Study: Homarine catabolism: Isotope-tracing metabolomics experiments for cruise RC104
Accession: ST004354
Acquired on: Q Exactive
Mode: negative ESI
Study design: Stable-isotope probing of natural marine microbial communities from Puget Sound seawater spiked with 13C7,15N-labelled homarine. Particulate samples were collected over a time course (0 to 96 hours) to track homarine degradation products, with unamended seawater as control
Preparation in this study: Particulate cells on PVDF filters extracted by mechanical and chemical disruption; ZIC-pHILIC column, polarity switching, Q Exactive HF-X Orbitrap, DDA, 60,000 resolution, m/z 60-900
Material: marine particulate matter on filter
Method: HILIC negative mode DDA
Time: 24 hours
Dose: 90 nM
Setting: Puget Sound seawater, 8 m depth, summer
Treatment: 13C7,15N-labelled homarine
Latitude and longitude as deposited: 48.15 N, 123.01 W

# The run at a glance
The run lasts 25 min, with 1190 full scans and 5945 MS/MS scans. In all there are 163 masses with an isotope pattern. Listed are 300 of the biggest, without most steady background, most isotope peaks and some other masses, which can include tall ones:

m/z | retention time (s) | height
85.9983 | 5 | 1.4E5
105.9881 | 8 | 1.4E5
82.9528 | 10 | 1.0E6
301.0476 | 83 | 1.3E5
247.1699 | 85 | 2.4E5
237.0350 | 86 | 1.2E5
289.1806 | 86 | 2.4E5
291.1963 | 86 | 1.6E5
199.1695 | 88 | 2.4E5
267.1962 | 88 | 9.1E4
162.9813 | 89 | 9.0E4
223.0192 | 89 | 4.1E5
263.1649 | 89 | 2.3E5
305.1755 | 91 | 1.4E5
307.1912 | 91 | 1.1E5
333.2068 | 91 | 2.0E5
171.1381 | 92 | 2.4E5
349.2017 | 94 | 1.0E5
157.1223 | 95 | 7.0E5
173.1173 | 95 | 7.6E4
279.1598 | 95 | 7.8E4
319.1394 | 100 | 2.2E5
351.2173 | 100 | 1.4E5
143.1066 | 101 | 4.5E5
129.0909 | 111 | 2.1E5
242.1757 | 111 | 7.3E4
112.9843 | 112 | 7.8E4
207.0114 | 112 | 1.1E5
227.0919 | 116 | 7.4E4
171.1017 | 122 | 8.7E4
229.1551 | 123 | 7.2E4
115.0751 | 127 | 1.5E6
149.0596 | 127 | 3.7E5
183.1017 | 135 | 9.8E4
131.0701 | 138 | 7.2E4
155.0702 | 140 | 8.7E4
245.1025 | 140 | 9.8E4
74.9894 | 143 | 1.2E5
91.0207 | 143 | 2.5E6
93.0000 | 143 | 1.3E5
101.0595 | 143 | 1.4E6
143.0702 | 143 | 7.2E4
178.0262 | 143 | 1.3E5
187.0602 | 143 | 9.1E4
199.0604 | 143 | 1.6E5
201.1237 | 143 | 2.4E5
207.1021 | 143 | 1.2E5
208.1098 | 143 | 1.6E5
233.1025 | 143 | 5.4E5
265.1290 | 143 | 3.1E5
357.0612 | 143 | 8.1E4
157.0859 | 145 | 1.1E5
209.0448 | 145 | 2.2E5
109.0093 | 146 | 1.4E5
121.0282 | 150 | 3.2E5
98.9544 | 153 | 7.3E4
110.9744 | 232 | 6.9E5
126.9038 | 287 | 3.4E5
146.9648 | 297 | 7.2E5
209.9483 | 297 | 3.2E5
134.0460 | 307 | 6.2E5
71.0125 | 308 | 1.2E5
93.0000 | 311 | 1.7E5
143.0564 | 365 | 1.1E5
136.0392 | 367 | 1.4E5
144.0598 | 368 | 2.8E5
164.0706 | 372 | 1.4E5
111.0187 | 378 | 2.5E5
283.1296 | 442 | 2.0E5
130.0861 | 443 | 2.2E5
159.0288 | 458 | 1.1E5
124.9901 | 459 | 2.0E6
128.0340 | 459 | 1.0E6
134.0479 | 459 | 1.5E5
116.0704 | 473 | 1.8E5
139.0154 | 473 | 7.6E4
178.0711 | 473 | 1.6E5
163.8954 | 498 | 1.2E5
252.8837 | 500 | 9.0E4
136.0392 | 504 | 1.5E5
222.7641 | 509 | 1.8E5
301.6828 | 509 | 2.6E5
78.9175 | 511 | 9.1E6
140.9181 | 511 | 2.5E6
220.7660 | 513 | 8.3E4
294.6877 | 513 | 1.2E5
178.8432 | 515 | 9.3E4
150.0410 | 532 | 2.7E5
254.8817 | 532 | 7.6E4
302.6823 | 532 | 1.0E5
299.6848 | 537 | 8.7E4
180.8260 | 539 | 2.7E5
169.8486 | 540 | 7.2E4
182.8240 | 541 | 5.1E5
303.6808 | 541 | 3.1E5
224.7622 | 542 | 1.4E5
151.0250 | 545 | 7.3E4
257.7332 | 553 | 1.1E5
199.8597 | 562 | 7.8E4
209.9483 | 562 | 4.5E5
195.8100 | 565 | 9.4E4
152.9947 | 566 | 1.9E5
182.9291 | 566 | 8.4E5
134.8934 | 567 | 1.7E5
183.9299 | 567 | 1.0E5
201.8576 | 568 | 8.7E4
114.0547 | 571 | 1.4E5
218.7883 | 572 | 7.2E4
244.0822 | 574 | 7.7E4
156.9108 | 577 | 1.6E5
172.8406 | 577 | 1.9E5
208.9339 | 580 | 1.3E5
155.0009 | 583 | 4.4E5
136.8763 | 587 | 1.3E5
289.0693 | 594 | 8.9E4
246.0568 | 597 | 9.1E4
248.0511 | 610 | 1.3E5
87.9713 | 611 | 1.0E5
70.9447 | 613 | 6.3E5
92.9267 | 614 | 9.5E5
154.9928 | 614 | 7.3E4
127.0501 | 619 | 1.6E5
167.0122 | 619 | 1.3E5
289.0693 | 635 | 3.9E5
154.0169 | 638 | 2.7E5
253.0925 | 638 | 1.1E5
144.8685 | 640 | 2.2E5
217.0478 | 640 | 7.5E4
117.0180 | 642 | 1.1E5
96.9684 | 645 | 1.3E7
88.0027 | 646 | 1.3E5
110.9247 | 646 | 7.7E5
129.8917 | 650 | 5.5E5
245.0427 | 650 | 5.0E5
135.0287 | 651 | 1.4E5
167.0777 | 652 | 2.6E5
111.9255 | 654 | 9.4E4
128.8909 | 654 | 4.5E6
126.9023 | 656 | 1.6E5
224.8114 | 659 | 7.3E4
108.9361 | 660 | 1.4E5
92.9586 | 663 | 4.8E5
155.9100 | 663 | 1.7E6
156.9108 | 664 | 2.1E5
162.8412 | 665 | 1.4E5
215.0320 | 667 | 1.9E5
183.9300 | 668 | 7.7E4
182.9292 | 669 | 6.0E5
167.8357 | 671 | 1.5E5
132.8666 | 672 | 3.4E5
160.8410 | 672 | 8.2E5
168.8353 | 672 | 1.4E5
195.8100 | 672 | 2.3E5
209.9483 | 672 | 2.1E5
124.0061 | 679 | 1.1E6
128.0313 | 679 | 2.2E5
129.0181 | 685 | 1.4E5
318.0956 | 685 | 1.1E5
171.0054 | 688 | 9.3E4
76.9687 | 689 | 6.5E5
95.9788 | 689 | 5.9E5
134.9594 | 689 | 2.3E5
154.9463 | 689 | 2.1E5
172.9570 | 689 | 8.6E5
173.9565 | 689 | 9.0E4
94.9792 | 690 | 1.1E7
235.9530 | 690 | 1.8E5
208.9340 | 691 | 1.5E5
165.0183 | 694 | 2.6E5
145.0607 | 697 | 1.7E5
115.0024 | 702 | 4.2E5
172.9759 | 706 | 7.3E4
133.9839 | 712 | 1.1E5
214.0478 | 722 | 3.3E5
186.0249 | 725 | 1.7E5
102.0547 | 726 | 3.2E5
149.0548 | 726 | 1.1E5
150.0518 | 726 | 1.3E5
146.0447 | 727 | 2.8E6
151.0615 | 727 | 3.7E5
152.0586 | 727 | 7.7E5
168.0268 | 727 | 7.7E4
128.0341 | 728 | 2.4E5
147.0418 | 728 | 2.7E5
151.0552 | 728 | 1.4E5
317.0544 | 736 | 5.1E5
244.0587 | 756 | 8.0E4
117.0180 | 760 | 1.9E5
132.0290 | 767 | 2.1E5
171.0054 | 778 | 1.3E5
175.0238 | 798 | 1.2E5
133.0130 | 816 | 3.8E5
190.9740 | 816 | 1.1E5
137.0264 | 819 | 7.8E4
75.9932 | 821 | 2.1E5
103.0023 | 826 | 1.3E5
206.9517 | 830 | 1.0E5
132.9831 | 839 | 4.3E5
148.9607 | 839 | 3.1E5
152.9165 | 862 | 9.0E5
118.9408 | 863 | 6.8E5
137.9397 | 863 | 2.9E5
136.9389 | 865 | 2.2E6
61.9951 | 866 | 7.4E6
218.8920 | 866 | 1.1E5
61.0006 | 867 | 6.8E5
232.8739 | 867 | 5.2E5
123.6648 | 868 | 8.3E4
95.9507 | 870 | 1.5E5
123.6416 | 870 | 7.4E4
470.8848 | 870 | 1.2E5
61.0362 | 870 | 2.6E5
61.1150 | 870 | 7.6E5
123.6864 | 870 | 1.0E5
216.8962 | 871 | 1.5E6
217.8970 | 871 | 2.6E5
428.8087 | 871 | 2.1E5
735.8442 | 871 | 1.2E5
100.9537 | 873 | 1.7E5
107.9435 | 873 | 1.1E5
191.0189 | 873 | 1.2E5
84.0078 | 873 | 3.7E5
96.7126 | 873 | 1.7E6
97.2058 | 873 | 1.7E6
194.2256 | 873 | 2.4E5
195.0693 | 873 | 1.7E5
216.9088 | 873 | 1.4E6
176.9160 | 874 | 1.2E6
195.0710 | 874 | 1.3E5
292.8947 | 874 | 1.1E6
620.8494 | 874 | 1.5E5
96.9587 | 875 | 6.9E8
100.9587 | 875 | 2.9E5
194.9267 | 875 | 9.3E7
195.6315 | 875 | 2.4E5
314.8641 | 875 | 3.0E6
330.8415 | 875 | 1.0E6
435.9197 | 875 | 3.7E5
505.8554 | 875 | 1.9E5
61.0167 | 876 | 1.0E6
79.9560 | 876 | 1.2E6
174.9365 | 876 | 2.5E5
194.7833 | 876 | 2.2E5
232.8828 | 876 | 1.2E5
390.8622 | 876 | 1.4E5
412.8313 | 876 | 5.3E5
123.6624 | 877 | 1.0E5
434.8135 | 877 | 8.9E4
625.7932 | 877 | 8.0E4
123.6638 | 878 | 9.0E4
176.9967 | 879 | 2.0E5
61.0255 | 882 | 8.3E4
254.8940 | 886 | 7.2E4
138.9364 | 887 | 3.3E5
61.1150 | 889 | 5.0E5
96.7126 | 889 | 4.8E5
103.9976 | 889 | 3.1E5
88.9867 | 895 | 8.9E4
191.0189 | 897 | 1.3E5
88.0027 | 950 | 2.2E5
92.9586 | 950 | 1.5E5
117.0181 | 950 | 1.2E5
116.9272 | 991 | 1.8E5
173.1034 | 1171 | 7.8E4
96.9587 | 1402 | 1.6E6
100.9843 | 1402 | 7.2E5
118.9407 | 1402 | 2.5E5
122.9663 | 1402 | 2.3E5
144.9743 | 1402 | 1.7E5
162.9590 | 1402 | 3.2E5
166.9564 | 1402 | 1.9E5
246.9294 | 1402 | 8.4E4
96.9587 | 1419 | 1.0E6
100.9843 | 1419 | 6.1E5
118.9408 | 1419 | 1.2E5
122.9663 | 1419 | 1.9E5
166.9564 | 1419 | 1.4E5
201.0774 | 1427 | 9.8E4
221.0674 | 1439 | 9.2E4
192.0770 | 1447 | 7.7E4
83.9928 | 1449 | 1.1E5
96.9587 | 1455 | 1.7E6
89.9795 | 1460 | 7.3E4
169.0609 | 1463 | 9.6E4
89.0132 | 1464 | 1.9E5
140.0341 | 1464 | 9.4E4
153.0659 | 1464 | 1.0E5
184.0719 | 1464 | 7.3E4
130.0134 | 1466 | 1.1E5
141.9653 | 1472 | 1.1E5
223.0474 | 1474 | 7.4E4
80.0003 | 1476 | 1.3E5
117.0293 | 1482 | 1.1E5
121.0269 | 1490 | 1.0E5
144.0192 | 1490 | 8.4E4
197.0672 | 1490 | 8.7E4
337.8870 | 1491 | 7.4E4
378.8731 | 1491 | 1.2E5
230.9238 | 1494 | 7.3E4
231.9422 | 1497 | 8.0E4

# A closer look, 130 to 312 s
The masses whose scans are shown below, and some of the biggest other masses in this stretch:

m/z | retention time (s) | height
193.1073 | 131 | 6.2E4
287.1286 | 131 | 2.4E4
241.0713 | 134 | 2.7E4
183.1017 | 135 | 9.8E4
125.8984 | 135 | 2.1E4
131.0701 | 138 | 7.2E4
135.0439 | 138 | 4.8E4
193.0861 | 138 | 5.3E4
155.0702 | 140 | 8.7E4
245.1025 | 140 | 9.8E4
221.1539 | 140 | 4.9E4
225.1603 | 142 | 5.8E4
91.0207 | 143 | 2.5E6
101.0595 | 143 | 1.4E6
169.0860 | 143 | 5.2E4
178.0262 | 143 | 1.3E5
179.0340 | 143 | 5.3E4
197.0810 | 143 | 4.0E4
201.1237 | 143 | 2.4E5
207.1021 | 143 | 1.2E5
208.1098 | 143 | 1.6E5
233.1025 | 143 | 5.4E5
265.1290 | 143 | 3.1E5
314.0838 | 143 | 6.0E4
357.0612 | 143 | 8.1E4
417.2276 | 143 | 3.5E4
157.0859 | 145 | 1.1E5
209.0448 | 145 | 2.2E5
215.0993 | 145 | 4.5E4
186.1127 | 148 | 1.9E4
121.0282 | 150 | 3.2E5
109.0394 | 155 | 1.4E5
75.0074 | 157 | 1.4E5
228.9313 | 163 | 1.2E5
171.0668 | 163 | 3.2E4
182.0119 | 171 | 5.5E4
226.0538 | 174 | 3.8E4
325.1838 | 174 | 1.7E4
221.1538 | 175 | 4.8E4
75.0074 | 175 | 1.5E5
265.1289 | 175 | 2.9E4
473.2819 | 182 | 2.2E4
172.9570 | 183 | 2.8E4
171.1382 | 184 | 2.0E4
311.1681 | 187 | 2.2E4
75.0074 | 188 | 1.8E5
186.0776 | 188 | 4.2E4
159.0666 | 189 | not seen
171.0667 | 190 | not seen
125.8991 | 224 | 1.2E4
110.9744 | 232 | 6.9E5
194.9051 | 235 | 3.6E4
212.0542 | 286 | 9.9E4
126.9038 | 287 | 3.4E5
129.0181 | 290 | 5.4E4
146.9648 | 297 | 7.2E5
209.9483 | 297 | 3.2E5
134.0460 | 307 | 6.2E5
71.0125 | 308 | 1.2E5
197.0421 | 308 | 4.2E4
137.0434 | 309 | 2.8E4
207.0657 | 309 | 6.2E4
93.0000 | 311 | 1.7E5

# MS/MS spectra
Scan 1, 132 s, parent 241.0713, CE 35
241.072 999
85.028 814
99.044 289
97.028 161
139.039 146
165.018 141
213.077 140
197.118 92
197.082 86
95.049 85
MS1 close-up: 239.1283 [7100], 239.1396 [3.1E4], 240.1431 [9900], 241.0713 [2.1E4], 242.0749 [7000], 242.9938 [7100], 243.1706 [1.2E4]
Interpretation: Losses from the precursor: CO to 213.077, CO2 to 197.082.

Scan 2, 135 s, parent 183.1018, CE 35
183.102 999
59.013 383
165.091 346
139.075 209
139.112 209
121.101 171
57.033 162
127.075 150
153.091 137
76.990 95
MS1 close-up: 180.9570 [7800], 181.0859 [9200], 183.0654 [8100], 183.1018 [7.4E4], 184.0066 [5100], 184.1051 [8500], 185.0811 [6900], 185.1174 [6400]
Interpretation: Composition C10H15O3-; not identified further. This scan alone may not settle the call.

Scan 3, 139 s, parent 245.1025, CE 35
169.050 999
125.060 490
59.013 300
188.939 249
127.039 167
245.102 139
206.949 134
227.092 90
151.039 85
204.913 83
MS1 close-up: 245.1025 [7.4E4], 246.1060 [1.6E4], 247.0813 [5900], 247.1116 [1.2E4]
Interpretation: Tentative composition C11H17O6-.

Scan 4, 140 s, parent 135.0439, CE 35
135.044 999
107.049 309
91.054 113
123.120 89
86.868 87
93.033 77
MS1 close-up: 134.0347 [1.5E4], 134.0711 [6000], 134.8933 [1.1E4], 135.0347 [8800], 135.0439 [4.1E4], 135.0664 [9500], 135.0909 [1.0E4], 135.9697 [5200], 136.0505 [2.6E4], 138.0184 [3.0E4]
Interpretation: Losses from the precursor: CO to 107.049, C2H2O to 93.033, CO2 to 91.054.

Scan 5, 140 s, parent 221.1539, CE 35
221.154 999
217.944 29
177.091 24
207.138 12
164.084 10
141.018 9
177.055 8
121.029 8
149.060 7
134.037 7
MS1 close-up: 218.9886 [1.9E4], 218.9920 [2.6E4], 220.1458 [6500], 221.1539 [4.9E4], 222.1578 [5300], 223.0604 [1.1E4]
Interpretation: Tentative composition C14H21O2-. This scan alone may not settle the call.

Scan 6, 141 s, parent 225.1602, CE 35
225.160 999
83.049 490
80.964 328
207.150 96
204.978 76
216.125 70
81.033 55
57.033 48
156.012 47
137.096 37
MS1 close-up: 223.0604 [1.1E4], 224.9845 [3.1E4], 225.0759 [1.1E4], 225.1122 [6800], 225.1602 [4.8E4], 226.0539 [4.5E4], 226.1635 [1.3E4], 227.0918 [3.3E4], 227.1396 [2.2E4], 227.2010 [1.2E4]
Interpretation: Composition C12H21N2O2-; not identified further. This scan alone may not settle the call. The spectrum may be mixed.

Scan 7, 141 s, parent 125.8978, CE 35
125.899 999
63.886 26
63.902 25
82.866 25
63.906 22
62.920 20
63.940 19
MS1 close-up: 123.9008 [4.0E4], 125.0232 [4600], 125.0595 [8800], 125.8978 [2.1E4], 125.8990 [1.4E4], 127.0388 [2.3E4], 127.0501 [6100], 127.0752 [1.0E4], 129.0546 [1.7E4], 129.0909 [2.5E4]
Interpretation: Likely inorganic or metal-containing ion.

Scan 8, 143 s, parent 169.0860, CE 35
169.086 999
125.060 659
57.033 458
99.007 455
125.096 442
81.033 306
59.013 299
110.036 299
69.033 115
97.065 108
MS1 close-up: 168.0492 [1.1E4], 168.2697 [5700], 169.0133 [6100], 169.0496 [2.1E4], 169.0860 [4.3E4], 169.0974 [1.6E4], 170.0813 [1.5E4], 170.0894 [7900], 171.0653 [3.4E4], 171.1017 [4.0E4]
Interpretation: Composition C9H13O3-; not identified further. May be an in-source fragment.

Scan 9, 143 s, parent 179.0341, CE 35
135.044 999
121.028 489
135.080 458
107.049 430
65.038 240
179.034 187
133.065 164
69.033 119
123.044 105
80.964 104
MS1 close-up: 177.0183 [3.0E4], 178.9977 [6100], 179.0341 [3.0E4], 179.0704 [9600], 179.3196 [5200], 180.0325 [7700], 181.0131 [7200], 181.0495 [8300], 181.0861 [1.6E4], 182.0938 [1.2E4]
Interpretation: Tentative composition C9H7O4-.

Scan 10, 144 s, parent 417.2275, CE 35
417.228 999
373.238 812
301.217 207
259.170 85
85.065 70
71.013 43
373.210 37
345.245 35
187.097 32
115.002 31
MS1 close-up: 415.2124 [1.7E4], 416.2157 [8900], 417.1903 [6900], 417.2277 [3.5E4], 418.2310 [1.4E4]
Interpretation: Likely formula C24H34O6 ([M-H]-, ion C24H33O6-).
Peak assignments: 259.170 C17H23O2-; 301.217 C20H29O2-; 345.245 C22H33O3-; 373.238 C23H33O4-; 417.228 C24H33O6- precursor
Ranked candidates for C24H34O6 [M-H]-: CC(C)C1=CC23CCC4C(C)(C(=O)O)CCCC4(C)C2CC1C(C(=O)O)C3C(=O)O, p=0.41; CC(C)C1=CC23CCC4C(C)(C(=O)O)CCCC4(C)C2CC1C(OC=O)C3C(=O)O, p=0.05; CC(C)C12C=C3C(CC4C(C)(C(=O)O)CCCC4(C)C3CC1)C(C(=O)O)C2C(=O)O, p=0.05; CC(C)C1=CC23CCC4C(C)(C(=O)O)CCCC4(C)C2CC1C(OC=O)C3OC=O, p=0.03; none of these, p=0.46

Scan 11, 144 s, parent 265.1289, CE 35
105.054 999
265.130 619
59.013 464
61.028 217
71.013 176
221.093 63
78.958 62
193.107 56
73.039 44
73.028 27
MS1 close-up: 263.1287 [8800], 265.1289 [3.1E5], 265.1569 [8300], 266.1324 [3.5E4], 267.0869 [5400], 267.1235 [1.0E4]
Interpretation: Likely formula C11H22O7 ([M-H]-, ion C11H21O7-).

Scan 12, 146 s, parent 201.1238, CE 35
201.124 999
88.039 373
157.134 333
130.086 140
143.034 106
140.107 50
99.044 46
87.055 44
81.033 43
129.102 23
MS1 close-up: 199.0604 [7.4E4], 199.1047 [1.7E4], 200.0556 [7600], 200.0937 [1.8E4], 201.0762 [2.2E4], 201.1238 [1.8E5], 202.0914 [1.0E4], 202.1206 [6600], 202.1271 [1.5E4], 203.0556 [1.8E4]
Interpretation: Composition C9H17N2O3-; not identified further. This scan alone may not settle the call.

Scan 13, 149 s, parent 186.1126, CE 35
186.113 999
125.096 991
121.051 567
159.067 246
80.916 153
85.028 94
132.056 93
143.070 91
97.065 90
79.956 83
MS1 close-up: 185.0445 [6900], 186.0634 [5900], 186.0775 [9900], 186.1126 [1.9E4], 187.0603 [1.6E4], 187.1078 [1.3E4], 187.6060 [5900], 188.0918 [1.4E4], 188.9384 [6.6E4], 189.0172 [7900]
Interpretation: Likely formula C9H17NO3 ([M-H]-, ion C9H16NO3-).

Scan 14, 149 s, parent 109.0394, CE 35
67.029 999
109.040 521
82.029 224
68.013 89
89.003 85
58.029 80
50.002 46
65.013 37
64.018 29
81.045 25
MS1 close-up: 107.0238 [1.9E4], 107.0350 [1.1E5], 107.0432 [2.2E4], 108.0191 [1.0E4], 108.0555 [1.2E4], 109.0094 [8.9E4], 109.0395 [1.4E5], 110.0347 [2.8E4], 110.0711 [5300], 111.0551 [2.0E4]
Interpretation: Losses from the precursor: HCN to 82.029, C2H2O to 67.029.

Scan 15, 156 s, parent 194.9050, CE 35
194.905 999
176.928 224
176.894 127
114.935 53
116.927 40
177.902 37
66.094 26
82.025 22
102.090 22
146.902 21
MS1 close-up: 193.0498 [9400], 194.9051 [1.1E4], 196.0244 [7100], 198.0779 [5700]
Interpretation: Likely inorganic or metal-containing ion.

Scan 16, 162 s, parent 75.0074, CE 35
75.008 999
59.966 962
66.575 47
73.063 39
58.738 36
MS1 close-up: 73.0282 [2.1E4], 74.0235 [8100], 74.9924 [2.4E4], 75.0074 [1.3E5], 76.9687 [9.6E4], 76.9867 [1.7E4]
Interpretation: Likely inorganic or metal-containing ion. This scan alone may not settle the call.

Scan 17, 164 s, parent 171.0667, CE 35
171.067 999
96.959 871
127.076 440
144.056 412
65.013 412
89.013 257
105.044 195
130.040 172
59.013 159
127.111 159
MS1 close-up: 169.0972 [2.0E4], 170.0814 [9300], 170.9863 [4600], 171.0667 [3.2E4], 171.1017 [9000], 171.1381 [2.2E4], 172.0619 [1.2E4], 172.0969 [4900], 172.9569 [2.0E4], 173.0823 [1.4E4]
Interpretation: Composition C9H7N4-; not identified further. May be an in-source fragment. The spectrum may be mixed.

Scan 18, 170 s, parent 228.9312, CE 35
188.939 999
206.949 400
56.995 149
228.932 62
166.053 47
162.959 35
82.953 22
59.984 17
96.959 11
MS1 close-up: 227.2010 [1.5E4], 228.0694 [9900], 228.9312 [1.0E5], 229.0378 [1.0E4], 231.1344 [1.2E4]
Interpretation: Likely inorganic or metal-containing ion.

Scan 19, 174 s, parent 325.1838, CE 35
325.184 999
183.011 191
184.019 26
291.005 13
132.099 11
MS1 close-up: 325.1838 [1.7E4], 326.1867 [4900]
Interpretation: [M-H]- of C18H30O3S; a weak lead is Dodecylbenzenesulfonic acid, CCCCCCCCCCCCc1ccc(S(=O)(=O)O)cc1 or something close to it.

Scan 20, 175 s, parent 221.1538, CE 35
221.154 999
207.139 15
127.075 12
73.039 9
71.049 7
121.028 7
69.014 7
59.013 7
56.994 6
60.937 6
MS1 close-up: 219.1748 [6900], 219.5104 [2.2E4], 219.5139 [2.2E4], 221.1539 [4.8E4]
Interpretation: Tentative composition C14H21O2-. This scan alone may not settle the call.

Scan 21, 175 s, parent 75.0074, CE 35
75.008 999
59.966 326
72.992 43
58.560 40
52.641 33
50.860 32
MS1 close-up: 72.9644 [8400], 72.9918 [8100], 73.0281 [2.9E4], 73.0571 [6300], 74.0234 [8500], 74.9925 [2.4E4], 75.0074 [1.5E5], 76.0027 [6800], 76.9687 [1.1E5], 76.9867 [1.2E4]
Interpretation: Likely inorganic or metal-containing ion. This scan alone may not settle the call.

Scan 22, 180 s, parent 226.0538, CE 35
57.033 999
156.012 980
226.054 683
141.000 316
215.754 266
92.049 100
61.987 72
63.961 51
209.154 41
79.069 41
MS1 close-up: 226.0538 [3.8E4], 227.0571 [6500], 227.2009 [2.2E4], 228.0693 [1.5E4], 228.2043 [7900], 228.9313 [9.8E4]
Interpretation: Tentative composition C10H12NO3S-. The call may need more than this one scan.

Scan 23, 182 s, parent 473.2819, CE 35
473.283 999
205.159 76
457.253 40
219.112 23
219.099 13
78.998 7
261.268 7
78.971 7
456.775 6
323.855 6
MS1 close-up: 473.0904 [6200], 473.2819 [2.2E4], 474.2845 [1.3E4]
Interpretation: Tentative composition C28H42O4P-. This scan alone may not settle the call.

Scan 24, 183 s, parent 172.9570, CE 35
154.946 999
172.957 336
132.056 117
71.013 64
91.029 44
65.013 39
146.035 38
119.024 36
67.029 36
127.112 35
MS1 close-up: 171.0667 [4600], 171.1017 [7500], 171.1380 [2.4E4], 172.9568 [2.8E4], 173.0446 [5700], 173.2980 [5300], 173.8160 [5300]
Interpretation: Candidate ion formulas, none certain: C7H3Cl2O-, score 0.15. Losses from the precursor: H2O to 154.946.

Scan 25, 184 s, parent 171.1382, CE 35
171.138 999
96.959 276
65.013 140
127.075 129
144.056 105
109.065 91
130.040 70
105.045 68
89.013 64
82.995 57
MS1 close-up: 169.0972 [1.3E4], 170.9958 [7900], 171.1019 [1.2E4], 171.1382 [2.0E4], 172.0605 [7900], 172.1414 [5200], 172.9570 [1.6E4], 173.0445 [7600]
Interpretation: Tentative composition C10H19O2-. The call may need more than this one scan. The spectrum may be mixed.

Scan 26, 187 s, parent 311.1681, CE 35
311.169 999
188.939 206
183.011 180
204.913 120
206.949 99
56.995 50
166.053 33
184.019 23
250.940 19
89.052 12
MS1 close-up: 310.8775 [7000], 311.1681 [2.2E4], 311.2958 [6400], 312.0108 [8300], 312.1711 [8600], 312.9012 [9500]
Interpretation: Likely formula C17H28O3S ([M-H]-, ion C17H27O3S-).

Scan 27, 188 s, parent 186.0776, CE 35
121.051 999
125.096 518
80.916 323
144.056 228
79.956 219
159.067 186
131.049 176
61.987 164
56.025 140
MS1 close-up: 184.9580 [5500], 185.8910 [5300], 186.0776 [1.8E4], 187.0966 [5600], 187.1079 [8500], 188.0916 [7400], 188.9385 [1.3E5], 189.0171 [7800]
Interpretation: Tentative composition C9H8N5-. The call may need more than this one scan.

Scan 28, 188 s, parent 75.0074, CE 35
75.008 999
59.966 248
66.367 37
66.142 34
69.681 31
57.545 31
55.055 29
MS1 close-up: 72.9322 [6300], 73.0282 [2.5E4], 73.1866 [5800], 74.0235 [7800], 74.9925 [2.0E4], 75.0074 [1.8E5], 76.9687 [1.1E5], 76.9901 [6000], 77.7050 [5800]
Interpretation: Likely inorganic or metal-containing ion. This scan alone may not settle the call.

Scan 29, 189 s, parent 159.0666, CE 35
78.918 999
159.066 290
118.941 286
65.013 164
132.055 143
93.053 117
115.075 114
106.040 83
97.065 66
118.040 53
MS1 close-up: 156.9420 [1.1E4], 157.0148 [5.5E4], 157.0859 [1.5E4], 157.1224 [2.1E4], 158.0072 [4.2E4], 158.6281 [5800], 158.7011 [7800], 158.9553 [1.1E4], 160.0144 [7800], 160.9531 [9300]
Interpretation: Tentative composition C8H7N4-. This scan alone may not settle the call. Much of the strong signal is not assigned to this ion.

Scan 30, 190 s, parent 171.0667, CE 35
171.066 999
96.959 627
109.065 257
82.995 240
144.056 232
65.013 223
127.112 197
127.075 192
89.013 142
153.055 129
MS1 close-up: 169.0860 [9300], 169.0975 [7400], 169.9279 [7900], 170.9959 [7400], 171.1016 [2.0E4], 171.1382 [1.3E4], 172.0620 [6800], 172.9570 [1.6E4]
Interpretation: Tentative composition C9H7N4-. May be an in-source fragment.

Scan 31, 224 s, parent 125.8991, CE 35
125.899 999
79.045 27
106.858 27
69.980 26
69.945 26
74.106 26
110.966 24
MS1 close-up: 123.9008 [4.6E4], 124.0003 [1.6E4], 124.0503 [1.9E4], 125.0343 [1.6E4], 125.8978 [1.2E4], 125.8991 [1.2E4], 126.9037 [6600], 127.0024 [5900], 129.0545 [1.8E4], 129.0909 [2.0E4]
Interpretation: Likely inorganic or metal-containing ion.

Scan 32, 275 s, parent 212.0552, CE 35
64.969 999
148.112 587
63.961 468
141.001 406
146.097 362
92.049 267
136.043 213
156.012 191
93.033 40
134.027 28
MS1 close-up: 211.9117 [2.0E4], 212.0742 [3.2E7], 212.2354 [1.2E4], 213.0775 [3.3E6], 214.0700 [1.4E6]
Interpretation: Tentative composition C9H10NO5-. The call may need more than this one scan. The spectrum may be mixed.

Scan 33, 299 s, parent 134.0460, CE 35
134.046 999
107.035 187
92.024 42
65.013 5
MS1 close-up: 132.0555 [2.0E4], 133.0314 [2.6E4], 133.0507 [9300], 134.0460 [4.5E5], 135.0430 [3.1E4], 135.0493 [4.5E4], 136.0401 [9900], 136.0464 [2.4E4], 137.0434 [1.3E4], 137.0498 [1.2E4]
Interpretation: Composition C4H8NO4-; not identified further. May be an in-source fragment.
Peak assignments: 107.035 C3H7O4-; 134.046 C4H8NO4- precursor

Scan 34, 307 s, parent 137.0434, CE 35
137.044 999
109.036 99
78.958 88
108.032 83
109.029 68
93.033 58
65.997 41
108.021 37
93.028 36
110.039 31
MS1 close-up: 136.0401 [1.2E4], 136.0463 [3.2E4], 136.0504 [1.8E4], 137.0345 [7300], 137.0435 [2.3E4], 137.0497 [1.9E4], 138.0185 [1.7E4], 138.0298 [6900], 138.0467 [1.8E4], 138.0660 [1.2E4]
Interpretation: Unassigned. The spectrum may be mixed.

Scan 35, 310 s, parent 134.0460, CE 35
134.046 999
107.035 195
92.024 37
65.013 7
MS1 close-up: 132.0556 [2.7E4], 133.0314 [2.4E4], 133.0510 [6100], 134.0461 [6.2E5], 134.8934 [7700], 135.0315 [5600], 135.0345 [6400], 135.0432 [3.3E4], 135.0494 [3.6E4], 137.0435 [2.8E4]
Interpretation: Composition C4H8NO4-; not identified further. May be an in-source fragment.
Peak assignments: 107.035 C3H7O4-; 134.046 C4H8NO4- precursor

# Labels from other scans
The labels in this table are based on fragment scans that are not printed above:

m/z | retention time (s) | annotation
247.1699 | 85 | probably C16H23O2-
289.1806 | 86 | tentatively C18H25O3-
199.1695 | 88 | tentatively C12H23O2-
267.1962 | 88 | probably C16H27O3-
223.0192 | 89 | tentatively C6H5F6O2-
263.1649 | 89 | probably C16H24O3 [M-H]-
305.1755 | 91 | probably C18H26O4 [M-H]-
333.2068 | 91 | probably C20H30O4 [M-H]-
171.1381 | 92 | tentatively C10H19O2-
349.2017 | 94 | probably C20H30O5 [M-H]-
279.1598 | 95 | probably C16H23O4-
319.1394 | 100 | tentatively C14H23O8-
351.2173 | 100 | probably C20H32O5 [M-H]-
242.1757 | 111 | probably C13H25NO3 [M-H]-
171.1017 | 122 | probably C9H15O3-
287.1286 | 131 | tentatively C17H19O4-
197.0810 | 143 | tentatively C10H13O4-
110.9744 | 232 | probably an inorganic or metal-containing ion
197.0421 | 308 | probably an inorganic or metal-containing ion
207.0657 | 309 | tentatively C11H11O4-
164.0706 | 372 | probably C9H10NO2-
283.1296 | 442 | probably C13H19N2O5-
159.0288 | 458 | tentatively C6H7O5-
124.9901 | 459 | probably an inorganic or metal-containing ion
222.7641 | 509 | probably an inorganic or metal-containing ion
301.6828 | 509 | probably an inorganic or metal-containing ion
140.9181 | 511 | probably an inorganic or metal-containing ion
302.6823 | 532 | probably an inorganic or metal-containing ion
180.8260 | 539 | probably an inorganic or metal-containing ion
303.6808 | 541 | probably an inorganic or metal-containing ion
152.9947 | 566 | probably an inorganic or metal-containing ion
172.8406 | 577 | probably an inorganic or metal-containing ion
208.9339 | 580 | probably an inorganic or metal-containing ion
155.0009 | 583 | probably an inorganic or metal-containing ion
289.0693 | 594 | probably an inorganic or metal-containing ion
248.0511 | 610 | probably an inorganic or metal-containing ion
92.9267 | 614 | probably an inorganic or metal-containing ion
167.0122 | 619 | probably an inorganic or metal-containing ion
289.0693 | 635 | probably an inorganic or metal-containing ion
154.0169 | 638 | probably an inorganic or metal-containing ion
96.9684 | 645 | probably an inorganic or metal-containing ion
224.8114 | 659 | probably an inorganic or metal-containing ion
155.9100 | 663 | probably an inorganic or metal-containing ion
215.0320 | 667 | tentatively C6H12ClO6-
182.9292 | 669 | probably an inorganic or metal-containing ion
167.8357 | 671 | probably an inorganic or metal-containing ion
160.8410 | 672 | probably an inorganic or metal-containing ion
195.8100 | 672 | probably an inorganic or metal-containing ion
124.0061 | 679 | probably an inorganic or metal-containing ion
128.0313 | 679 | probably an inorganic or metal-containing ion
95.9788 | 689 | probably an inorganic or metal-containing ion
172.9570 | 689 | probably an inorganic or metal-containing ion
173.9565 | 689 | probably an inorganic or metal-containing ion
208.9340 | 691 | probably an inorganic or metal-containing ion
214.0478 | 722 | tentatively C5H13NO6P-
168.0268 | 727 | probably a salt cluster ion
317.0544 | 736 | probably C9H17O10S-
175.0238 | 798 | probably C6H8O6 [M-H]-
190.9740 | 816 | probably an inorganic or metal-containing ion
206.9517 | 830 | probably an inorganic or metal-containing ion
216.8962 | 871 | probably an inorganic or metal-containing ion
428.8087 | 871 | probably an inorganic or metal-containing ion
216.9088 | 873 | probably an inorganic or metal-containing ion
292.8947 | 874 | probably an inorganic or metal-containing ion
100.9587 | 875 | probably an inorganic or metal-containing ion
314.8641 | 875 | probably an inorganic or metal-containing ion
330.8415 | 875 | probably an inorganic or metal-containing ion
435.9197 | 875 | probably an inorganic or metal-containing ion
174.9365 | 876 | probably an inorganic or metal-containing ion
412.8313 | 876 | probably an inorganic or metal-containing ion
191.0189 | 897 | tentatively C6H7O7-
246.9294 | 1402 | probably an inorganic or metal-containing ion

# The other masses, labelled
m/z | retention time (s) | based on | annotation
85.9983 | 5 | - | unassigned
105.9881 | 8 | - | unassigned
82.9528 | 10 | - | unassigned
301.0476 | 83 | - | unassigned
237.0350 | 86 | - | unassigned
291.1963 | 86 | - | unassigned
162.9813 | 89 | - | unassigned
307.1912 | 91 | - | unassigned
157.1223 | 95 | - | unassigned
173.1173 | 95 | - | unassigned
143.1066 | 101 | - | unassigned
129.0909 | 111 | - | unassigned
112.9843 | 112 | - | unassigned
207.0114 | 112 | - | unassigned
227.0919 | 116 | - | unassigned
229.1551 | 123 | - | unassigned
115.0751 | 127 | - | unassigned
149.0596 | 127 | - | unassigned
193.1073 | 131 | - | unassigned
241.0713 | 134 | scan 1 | unassigned
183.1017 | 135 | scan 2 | probably C10H15O3-
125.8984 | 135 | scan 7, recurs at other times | probably an inorganic or metal-containing ion (perhaps background, or a peak's tail)
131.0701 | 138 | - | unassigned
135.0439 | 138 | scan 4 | unassigned
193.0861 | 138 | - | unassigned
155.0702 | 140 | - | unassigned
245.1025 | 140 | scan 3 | tentatively C11H17O6-
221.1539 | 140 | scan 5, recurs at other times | tentatively C14H21O2- (perhaps background, or a peak's tail)
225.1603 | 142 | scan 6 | probably C12H21N2O2- (the spectrum may be mixed)
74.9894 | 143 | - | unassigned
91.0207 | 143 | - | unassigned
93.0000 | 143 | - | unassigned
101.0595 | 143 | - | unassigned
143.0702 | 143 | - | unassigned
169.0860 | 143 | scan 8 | probably C9H13O3-
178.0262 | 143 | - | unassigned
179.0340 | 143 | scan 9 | tentatively C9H7O4-
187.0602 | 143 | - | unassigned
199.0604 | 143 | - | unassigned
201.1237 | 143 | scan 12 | probably C9H17N2O3-
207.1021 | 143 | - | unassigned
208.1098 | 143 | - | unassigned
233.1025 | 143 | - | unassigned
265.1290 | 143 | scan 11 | probably C11H22O7 [M-H]-
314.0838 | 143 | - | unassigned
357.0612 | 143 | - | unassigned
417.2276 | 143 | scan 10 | probably C24H34O6 [M-H]-
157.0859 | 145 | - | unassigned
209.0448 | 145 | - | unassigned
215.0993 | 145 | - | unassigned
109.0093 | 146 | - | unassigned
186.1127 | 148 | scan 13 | probably C9H17NO3 [M-H]-
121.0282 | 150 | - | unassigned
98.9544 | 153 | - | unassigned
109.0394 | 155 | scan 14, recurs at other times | unassigned (perhaps background, or a peak's tail)
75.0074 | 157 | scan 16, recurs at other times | probably an inorganic or metal-containing ion (perhaps background, or a peak's tail)
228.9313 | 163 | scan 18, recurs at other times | probably an inorganic or metal-containing ion (perhaps background, or a peak's tail)
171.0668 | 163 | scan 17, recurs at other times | probably C9H7N4- (the spectrum may be mixed) (perhaps background, or a peak's tail)
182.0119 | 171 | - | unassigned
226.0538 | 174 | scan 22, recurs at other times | tentatively C10H12NO3S- (perhaps background, or a peak's tail)
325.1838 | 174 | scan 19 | tentatively Dodecylbenzenesulfonic acid or an isomer, C18H30O3S [M-H]-, usually a lab contaminant
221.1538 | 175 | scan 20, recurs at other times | tentatively C14H21O2- (perhaps background, or a peak's tail)
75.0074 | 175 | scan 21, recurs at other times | probably an inorganic or metal-containing ion (perhaps background, or a peak's tail)
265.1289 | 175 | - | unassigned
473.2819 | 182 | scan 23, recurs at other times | tentatively C28H42O4P- (perhaps background, or a peak's tail)
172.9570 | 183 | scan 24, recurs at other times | unassigned (perhaps background, or a peak's tail)
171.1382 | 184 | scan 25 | tentatively C10H19O2- (the spectrum may be mixed)
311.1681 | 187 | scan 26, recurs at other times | probably C17H28O3S [M-H]- (perhaps background, or a peak's tail)
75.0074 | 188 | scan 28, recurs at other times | probably an inorganic or metal-containing ion (perhaps background, or a peak's tail)
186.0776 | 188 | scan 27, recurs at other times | tentatively C9H8N5- (perhaps background, or a peak's tail)
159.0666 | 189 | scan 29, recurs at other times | tentatively C8H7N4- (the spectrum may be mixed) (not in the survey scan, so doubtful) (perhaps background, or a peak's tail)
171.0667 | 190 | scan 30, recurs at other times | tentatively C9H7N4- (not in the survey scan, so doubtful) (perhaps background, or a peak's tail)
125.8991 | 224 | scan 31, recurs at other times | probably an inorganic or metal-containing ion (perhaps background, or a peak's tail)
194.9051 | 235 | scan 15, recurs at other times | probably an inorganic or metal-containing ion (perhaps background, or a peak's tail)
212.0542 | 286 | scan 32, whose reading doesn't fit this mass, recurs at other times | unassigned (perhaps background, or a peak's tail)
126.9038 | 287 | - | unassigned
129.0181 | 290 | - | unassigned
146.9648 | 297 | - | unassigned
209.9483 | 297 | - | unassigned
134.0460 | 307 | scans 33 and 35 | probably C4H8NO4-
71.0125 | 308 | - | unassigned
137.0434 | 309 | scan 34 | unassigned
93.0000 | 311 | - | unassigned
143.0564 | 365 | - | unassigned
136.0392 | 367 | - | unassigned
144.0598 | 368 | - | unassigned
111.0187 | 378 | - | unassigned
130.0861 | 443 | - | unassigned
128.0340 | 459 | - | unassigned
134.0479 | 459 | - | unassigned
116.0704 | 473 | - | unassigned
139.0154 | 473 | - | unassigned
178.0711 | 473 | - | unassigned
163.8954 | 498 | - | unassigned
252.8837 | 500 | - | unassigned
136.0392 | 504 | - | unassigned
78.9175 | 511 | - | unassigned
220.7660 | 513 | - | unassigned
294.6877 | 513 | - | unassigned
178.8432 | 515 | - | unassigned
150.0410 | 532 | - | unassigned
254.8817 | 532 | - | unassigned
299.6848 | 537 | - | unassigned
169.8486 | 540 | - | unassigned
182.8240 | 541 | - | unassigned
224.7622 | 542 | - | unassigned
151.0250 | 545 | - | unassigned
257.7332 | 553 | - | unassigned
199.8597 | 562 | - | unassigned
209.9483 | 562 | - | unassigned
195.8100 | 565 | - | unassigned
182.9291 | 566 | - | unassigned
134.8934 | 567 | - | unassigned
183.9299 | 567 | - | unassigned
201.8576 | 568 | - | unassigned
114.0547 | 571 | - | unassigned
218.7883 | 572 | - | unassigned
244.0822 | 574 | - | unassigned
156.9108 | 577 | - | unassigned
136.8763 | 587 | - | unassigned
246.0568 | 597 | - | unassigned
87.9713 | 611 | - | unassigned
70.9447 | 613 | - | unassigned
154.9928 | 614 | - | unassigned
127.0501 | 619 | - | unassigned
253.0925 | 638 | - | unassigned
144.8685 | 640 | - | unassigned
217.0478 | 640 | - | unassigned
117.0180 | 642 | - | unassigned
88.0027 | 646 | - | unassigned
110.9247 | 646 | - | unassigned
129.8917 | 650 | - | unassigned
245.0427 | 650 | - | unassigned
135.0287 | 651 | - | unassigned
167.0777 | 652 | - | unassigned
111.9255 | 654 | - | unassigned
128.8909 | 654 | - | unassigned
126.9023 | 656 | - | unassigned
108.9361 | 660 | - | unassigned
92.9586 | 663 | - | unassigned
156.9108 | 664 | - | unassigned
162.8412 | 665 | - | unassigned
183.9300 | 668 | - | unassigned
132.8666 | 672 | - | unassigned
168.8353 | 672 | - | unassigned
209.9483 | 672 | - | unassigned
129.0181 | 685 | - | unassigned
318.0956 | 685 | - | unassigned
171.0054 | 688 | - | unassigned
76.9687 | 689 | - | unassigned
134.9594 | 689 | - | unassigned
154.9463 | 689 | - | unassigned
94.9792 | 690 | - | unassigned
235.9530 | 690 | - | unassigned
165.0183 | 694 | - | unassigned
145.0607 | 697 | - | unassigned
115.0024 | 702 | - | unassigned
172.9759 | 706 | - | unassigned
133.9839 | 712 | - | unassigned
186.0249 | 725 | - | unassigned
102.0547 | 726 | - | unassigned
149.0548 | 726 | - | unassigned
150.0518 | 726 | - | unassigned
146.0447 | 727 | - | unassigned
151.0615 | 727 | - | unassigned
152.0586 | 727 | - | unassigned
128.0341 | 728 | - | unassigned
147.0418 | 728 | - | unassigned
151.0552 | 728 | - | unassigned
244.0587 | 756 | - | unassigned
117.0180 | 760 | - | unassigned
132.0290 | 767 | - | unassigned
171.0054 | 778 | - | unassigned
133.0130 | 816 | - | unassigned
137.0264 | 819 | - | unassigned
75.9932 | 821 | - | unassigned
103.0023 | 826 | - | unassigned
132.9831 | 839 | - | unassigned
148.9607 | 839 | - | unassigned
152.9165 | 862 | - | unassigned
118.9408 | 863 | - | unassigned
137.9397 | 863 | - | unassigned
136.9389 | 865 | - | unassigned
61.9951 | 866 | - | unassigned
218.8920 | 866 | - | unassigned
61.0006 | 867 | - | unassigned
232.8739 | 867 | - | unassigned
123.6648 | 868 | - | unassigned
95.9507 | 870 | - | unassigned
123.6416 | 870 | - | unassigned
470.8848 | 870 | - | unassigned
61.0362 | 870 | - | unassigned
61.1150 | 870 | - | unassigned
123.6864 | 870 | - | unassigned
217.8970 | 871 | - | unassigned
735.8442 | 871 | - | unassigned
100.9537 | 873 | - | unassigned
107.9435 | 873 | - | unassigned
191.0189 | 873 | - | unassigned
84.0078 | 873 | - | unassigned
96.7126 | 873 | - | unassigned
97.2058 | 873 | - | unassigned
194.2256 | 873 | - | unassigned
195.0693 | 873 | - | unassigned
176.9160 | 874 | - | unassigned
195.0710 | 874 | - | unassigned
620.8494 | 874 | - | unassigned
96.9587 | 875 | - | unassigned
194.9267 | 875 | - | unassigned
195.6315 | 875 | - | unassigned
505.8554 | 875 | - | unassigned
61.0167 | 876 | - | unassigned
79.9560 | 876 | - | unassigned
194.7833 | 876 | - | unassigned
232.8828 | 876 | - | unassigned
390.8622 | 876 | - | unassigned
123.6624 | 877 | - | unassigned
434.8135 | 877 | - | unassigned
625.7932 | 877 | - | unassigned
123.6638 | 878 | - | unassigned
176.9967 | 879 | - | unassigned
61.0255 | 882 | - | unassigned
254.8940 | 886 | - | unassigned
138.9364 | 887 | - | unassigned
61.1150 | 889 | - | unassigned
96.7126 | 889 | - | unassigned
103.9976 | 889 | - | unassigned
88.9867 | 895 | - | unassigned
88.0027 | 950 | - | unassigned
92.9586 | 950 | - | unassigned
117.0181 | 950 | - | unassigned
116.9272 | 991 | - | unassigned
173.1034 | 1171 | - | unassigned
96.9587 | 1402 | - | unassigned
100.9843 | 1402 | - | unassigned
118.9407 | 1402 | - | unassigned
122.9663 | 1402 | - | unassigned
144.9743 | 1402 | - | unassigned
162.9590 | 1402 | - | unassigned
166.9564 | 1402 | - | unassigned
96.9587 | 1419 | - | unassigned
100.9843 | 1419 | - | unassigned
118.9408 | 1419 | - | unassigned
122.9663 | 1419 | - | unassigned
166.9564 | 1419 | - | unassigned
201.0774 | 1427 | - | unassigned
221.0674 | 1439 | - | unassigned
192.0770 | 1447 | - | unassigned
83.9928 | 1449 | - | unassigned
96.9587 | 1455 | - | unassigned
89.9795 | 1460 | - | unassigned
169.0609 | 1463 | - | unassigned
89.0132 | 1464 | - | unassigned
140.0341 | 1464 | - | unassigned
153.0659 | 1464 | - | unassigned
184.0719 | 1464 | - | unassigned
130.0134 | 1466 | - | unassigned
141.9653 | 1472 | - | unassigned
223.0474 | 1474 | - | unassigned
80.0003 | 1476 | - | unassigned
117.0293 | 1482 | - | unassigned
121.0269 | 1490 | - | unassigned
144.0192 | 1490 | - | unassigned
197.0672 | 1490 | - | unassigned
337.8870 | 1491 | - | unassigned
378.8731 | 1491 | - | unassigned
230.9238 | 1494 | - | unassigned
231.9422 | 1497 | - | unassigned